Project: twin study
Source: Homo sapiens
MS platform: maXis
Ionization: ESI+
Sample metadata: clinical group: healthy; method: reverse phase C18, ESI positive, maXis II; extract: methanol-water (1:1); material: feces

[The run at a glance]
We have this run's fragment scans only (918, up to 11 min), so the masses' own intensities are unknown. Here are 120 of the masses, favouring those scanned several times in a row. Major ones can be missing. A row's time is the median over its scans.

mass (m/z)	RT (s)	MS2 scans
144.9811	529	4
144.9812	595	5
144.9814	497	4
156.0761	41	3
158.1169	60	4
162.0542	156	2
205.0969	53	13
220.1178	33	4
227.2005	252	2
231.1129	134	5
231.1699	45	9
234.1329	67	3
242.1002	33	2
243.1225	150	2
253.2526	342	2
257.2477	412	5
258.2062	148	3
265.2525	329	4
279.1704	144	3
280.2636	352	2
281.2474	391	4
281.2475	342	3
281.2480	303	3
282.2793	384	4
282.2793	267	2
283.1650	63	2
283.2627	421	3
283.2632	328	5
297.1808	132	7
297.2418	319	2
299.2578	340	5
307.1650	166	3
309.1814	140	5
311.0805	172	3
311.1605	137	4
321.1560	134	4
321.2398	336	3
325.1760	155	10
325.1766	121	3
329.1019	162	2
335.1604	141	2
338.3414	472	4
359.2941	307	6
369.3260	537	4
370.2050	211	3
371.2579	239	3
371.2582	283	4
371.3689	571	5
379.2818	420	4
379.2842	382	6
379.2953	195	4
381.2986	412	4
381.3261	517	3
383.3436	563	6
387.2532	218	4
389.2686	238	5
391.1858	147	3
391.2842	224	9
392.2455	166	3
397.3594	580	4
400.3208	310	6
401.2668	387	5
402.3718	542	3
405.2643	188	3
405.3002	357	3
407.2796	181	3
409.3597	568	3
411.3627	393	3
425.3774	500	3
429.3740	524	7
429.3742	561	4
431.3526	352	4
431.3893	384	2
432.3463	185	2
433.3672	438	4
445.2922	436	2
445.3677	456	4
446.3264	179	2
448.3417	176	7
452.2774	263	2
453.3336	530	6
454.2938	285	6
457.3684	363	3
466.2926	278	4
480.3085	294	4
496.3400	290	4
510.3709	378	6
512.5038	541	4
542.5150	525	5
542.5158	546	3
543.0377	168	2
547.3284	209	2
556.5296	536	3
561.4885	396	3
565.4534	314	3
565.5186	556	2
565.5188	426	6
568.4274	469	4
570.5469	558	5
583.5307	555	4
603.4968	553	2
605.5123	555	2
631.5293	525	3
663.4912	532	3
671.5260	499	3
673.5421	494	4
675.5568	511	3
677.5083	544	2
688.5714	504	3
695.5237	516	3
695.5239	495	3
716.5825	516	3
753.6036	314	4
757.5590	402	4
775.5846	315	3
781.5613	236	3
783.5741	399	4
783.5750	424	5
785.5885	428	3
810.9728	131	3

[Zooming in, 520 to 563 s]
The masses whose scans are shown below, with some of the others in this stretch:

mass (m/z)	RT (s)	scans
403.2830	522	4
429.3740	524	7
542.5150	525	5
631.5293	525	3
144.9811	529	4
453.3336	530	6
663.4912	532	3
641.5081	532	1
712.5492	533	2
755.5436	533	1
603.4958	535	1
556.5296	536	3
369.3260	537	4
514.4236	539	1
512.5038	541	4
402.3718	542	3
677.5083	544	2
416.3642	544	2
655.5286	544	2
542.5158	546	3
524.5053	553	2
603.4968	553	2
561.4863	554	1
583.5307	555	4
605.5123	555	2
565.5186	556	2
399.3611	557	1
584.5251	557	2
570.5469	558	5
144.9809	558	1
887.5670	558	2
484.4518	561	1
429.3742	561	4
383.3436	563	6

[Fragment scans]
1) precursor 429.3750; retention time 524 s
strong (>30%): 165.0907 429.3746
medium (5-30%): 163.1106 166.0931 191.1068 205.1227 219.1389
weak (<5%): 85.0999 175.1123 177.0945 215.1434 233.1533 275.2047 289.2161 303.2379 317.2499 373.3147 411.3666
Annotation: Formula candidates: C26H53O2S+ 0.09. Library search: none.

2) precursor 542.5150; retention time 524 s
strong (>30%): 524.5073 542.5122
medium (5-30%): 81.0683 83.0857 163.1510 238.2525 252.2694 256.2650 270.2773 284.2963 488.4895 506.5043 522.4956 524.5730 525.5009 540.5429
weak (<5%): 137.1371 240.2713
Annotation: Composition C33H68NO4+; not identified further.

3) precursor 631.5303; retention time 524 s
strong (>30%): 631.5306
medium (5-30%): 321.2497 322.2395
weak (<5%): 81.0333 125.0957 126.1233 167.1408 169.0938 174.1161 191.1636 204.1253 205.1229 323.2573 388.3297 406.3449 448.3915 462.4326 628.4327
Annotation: By mass alone: 125.0957 C8H13O+, 81.0333 C5H5O+. No formula scored well. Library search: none.

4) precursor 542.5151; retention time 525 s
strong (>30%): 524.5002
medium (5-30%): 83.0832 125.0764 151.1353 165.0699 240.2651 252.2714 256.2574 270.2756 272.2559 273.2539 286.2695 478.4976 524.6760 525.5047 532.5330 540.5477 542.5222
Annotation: C33H68NO4+; most likely C33H67NO4 as [M+H]+. No structure assigned.
Peak assignments: 524.5002 = C33H66NO3+ (loss of H2O) | 478.4976 = C32H64NO+ (loss of CH2O2 + H2O) | 272.2559 = C16H34NO2+

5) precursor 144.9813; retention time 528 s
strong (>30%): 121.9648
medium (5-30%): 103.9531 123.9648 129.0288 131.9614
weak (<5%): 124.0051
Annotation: Reads as inorganic or metal-containing ion.

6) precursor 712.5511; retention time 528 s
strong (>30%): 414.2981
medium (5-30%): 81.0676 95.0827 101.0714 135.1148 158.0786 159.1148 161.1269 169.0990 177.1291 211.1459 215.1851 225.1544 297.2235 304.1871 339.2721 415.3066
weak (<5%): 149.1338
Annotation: Ion formula probably C44H74NO6+.
Possible structures for C44H73NO6 [M+H]+ (probability): CCCCCC=CCC=CCCCCCCCC(=O)OC1CCC2(C)C(CCC3C2CC(O)C2(C)C(C(C)CCC(=O)NCC(=O)O)CCC32)C1, p=0.39 | not listed, p=0.61
Peak assignments: 415.3066 = C26H41NO3+• | 414.2981 = C26H40NO3+ | 211.1459 = C16H19+

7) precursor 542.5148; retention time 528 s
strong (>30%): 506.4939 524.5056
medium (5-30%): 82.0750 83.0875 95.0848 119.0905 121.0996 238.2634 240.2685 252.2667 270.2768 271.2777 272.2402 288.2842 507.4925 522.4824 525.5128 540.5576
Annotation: Losses from the precursor: 2 H2O to 506.4939. By mass alone: 95.0848 C7H11+. No formula scored well. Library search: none.

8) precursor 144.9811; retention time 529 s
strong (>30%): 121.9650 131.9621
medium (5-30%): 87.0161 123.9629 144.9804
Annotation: Reads as inorganic or metal-containing ion.

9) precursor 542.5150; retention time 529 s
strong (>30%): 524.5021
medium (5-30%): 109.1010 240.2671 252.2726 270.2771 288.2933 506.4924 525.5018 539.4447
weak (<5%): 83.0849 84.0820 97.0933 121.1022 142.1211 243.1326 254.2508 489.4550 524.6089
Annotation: A weak lead: Cer 33:0;O3, C33H67NO4, [M+H]+.
Peak assignments: 524.5021 = C33H66NO3+ (loss of H2O) | 506.4924 = C33H64NO2+ (loss of 2 H2O) | 270.2771 = C17H36NO+ | 240.2671 = C16H34N+ | 109.1010 = C8H13+ | 83.0849 = C6H11+

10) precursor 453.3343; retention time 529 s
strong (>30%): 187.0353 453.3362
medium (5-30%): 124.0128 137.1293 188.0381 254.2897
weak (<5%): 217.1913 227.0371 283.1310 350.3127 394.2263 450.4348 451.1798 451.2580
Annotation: Ion formula probably C30H45O3+. A better scan would help confirm this. Much of the strong signal is not assigned to this ion.

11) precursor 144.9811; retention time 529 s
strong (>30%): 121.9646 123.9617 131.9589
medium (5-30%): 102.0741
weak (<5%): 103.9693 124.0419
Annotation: Reads as inorganic or metal-containing ion.

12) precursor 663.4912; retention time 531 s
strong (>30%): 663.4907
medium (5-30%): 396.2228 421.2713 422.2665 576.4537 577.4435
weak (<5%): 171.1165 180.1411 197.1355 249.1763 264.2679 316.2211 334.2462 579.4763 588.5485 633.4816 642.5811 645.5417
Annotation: Composition C36H68N2NaO7+; not identified further. A better scan would help confirm this.

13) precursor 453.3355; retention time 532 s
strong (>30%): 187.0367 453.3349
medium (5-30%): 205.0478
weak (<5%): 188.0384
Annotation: Ion formula probably C28H46NaO3+.
Possible structures for C28H46O3 [M+Na]+ (probability): Cc1c(O)cc2c(c1C=O)OC(C)(CCCC(C)CCCC(C)CCCC(C)C)CC2, p=0.11 | Cc1cc(O)c(C=O)c2c1OC(C)(CCCC(C)CCCC(C)CCCC(C)C)CC2, p=0.10 | CC(=O)c1c(O)ccc2c1OC(C)(CCCC(C)CCCC(C)CCCC(C)C)CC2, p=0.06 | CC(=O)c1cc2c(cc1O)OC(C)(CCCC(C)CCCC(C)CCCC(C)C)CC2, p=0.04 | not listed, p=0.69
Peak assignments: 453.3349 = C28H46NaO3+ precursor | 187.0367 = C9H8NaO3+

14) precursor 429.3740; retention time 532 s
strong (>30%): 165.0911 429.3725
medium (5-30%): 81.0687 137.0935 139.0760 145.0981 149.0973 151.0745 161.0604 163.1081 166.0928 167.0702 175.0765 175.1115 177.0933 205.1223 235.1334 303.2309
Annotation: Composition C29H49O2+; not identified further. A better scan would help confirm this.
Peak assignments: 429.3725 = C29H49O2+ precursor | 303.2309 = C20H31O2+ | 205.1223 = C13H17O2+ | 175.1115 = C12H15O+ | 165.0911 = C10H13O2+ | 151.0745 = C9H11O2+ | 81.0687 = C6H9+

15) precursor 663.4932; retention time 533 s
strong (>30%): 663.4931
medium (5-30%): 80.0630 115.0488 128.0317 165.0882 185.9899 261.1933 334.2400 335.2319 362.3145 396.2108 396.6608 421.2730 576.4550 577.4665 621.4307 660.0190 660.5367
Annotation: Ion formula probably C36H68N2NaO7+. A better scan would help confirm this.
Possible structures for C36H68N2O7 [M+Na]+ (probability): CC(C)CCCCCCCCCCCC(=O)OC(CCCCCCCCCCC(C)C)CC(=O)NCC(=O)NC(CO)C(=O)O, p=0.28 | Topostin D (D640), CCCCCCCCCCCCCC(CC(=O)NCC(=O)NC(CO)C(=O)O)OC(=O)CCCCCCCCCCCC(C)C, p=0.10 | not listed, p=0.62
Peak assignments: 663.4931 = C36H68N2NaO7+ precursor | 576.4550 = C33H63NNaO5+ (loss of C3H5NO2) | 334.2400 = C23H30N2+• | 261.1933 = C14H26N2NaO+ | 165.0882 = C8H14NaO2+ | 128.0317 = C3H7NNaO3+ | 115.0488 = C4H7N2O2+

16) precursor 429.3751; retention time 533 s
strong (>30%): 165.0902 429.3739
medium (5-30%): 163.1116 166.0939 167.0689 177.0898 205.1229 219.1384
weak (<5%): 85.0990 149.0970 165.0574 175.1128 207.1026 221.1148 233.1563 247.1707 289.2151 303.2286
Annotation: By mass alone: 163.1116 C11H15O+. Formula candidates: C26H53O2S+ 0.09. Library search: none.

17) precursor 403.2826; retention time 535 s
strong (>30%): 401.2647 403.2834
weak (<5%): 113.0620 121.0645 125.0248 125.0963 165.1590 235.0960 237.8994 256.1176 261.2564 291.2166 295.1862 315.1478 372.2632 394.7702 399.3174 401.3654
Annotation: By mass alone: 125.0963 C8H13O+, 121.0645 C8H9O+. Formula candidates: C25H39O4+ 0.44. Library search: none.

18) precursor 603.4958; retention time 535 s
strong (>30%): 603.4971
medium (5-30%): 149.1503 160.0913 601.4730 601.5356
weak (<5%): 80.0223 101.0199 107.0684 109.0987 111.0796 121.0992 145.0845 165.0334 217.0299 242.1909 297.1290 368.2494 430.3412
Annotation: Ion formula probably C38H67O5+. A better scan would help confirm this.

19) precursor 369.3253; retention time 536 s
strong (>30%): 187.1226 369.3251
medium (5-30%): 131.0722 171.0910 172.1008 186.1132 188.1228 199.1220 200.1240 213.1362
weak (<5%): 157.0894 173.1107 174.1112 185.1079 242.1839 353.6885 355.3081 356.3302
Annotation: Ion formula probably C25H41N2+. A better scan would help confirm this.
Peak assignments: 369.3251 = C25H41N2+ precursor | 355.3081 = C24H39N2+ (loss of CH2) | 199.1220 = C13H15N2+ | 187.1226 = C12H15N2+ | 186.1132 = C12H14N2+• | 171.0910 = C11H11N2+

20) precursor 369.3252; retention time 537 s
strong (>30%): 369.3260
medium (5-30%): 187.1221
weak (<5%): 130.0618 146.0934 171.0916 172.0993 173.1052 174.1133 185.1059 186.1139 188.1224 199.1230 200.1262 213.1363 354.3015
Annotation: Ion formula probably C25H41N2+.
Peak assignments: 369.3260 = C25H41N2+ precursor | 199.1230 = C13H15N2+ | 187.1221 = C12H15N2+ | 186.1139 = C12H14N2+• | 185.1059 = C12H13N2+ | 172.0993 = C11H12N2+• | 171.0916 = C11H11N2+

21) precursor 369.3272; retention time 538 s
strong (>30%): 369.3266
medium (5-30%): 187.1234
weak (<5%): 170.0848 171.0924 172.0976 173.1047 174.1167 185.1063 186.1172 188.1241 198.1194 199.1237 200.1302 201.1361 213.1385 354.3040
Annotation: Ion formula probably C25H41N2+. A better scan would help confirm this.

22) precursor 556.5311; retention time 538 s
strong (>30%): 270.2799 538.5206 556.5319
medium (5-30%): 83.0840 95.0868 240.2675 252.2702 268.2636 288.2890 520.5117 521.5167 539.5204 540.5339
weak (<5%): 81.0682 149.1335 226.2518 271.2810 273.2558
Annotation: Composition C34H70NO4+; not identified further. A better scan would help confirm this.

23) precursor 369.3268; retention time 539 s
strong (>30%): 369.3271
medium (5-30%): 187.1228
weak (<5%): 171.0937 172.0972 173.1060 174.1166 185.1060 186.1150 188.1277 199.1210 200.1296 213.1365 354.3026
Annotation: Ion formula probably C25H41N2+.
Peak assignments: 369.3271 = C25H41N2+ precursor | 354.3026 = C24H38N2+• | 213.1365 = C14H17N2+ | 199.1210 = C13H15N2+ | 187.1228 = C12H15N2+ | 186.1150 = C12H14N2+• | 185.1060 = C12H13N2+ | 173.1060 = C11H13N2+

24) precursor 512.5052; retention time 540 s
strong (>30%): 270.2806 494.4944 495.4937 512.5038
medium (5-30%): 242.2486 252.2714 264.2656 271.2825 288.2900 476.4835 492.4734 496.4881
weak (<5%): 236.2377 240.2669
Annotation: Composition C32H66NO3+; not identified further. A better scan would help confirm this.

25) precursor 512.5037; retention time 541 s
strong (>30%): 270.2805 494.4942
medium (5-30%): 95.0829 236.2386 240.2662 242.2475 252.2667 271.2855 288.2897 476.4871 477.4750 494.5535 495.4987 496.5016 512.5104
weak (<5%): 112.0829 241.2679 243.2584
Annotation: Composition C32H66NO3+; not identified further. A better scan would help confirm this.

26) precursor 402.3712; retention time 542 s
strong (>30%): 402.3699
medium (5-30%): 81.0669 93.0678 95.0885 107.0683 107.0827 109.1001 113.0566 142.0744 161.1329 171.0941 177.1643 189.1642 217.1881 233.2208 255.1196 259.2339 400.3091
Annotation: Ion formula probably C27H48NO+. A better scan would help confirm this.

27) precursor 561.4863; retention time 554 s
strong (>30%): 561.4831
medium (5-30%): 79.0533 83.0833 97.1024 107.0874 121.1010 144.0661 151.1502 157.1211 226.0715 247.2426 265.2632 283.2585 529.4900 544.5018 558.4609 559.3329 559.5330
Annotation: Composition C36H65O4+; not identified further. A better scan would help confirm this.

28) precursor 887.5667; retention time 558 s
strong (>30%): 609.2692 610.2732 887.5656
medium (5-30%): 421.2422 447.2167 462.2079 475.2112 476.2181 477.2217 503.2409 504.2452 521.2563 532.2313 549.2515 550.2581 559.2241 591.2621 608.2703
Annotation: C55H75N4O6+; most likely C55H74N4O6 as [M+H]+. No structure assigned.
Possible structures for C55H74N4O6 [M+H]+ (probability): Bacteriochlorophyll B, CC=C1c2cc3[nH]c4c(c3C)C(=O)C(C(=O)OC)c4c3nc(cc4[nH]c(cc(n2)C1C)c(C(C)=O)c4C)C(C)C3CCC(=O)OCC=C(C)CCCC(C)CCCC(C)CCCC(C)C, p=0.20 | C=Cc1c(C)c2cc3nc(c4c5[nH]c(cc6nc(cc1[nH]2)C(CO)=C6CC)c(C)c5C(O)=C4C(=O)OC)C(CCC(=O)OCC=C(C)CCCC(C)CCCC(C)CCCC(C)C)C3C, p=0.05 | C=Cc1c(=CO)c2cc3nc(c4c5nc(cc6[nH]c(cc1[nH]2)c(C)c6CC)=C(C)C5=C(O)C4C(=O)OC)C(CCC(=O)OCC=C(C)CCCC(C)CCCC(C)CCCC(C)C)C3C, p=0.05 | not listed, p=0.70
Peak assignments: 887.5656 = C55H75N4O6+ precursor | 610.2732 = C35H38N4O6+• | 609.2692 = C35H37N4O6+ | 608.2703 = C36H38N3O6+ | 591.2621 = C37H37NO6+• | 550.2581 = C35H36NO5+ | 549.2515 = C35H35NO5+• | 521.2563 = C34H35NO4+• | 504.2452 = C29H34N3O5+ | 462.2079 = C34H26N2+• | 421.2422 = C21H33N4O5+

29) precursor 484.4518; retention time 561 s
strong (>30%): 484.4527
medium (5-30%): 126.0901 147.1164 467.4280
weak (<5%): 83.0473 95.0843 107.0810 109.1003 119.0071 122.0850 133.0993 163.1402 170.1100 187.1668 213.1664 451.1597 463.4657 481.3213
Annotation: By mass alone: 147.1164 C11H15+, 109.1003 C8H13+, 107.0810 C3H11N2O2+, 95.0843 C7H11+. No formula scored well. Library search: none.

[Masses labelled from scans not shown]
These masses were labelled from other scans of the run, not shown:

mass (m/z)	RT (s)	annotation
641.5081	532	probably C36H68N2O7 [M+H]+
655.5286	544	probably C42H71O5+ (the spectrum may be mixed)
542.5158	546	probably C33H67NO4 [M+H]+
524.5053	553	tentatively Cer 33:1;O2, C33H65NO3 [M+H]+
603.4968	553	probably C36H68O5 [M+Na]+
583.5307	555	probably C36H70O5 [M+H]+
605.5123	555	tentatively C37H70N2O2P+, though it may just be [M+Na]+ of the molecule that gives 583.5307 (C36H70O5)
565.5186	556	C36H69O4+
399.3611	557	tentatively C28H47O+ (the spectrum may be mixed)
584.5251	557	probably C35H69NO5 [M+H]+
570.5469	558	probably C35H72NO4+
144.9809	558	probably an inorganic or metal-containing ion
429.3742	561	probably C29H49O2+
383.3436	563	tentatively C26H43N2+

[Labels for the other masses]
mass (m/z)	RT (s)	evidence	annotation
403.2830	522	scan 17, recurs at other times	not assigned (perhaps background, or a peak's tail)
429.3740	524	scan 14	probably C29H49O2+
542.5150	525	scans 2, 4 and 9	tentatively Cer 33:0;O3, C33H67NO4 [M+H]+
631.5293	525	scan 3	not assigned
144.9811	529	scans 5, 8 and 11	probably an inorganic or metal-containing ion
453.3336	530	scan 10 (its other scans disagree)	tentatively C30H45O3+ (the spectrum may be mixed)
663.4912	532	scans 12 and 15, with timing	probably [M+Na]+ of the molecule that gives 641.5081 (C36H68N2O7)
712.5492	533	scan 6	tentatively C44H74NO6+
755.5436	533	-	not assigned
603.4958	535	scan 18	tentatively C38H67O5+
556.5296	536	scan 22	probably C34H70NO4+
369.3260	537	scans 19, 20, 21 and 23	tentatively C25H41N2+
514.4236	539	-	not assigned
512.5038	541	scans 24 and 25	probably C32H66NO3+
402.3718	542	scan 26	tentatively C27H48NO+
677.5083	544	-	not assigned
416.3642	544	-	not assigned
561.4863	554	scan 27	probably C36H65O4+
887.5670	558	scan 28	probably C55H74N4O6 [M+H]+
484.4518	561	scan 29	not assigned

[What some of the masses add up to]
- At 532 s, 2 masses probably come from one molecule, C36H68N2O7: 641.5081 [M+H]+ and 663.4912 [M+Na]+.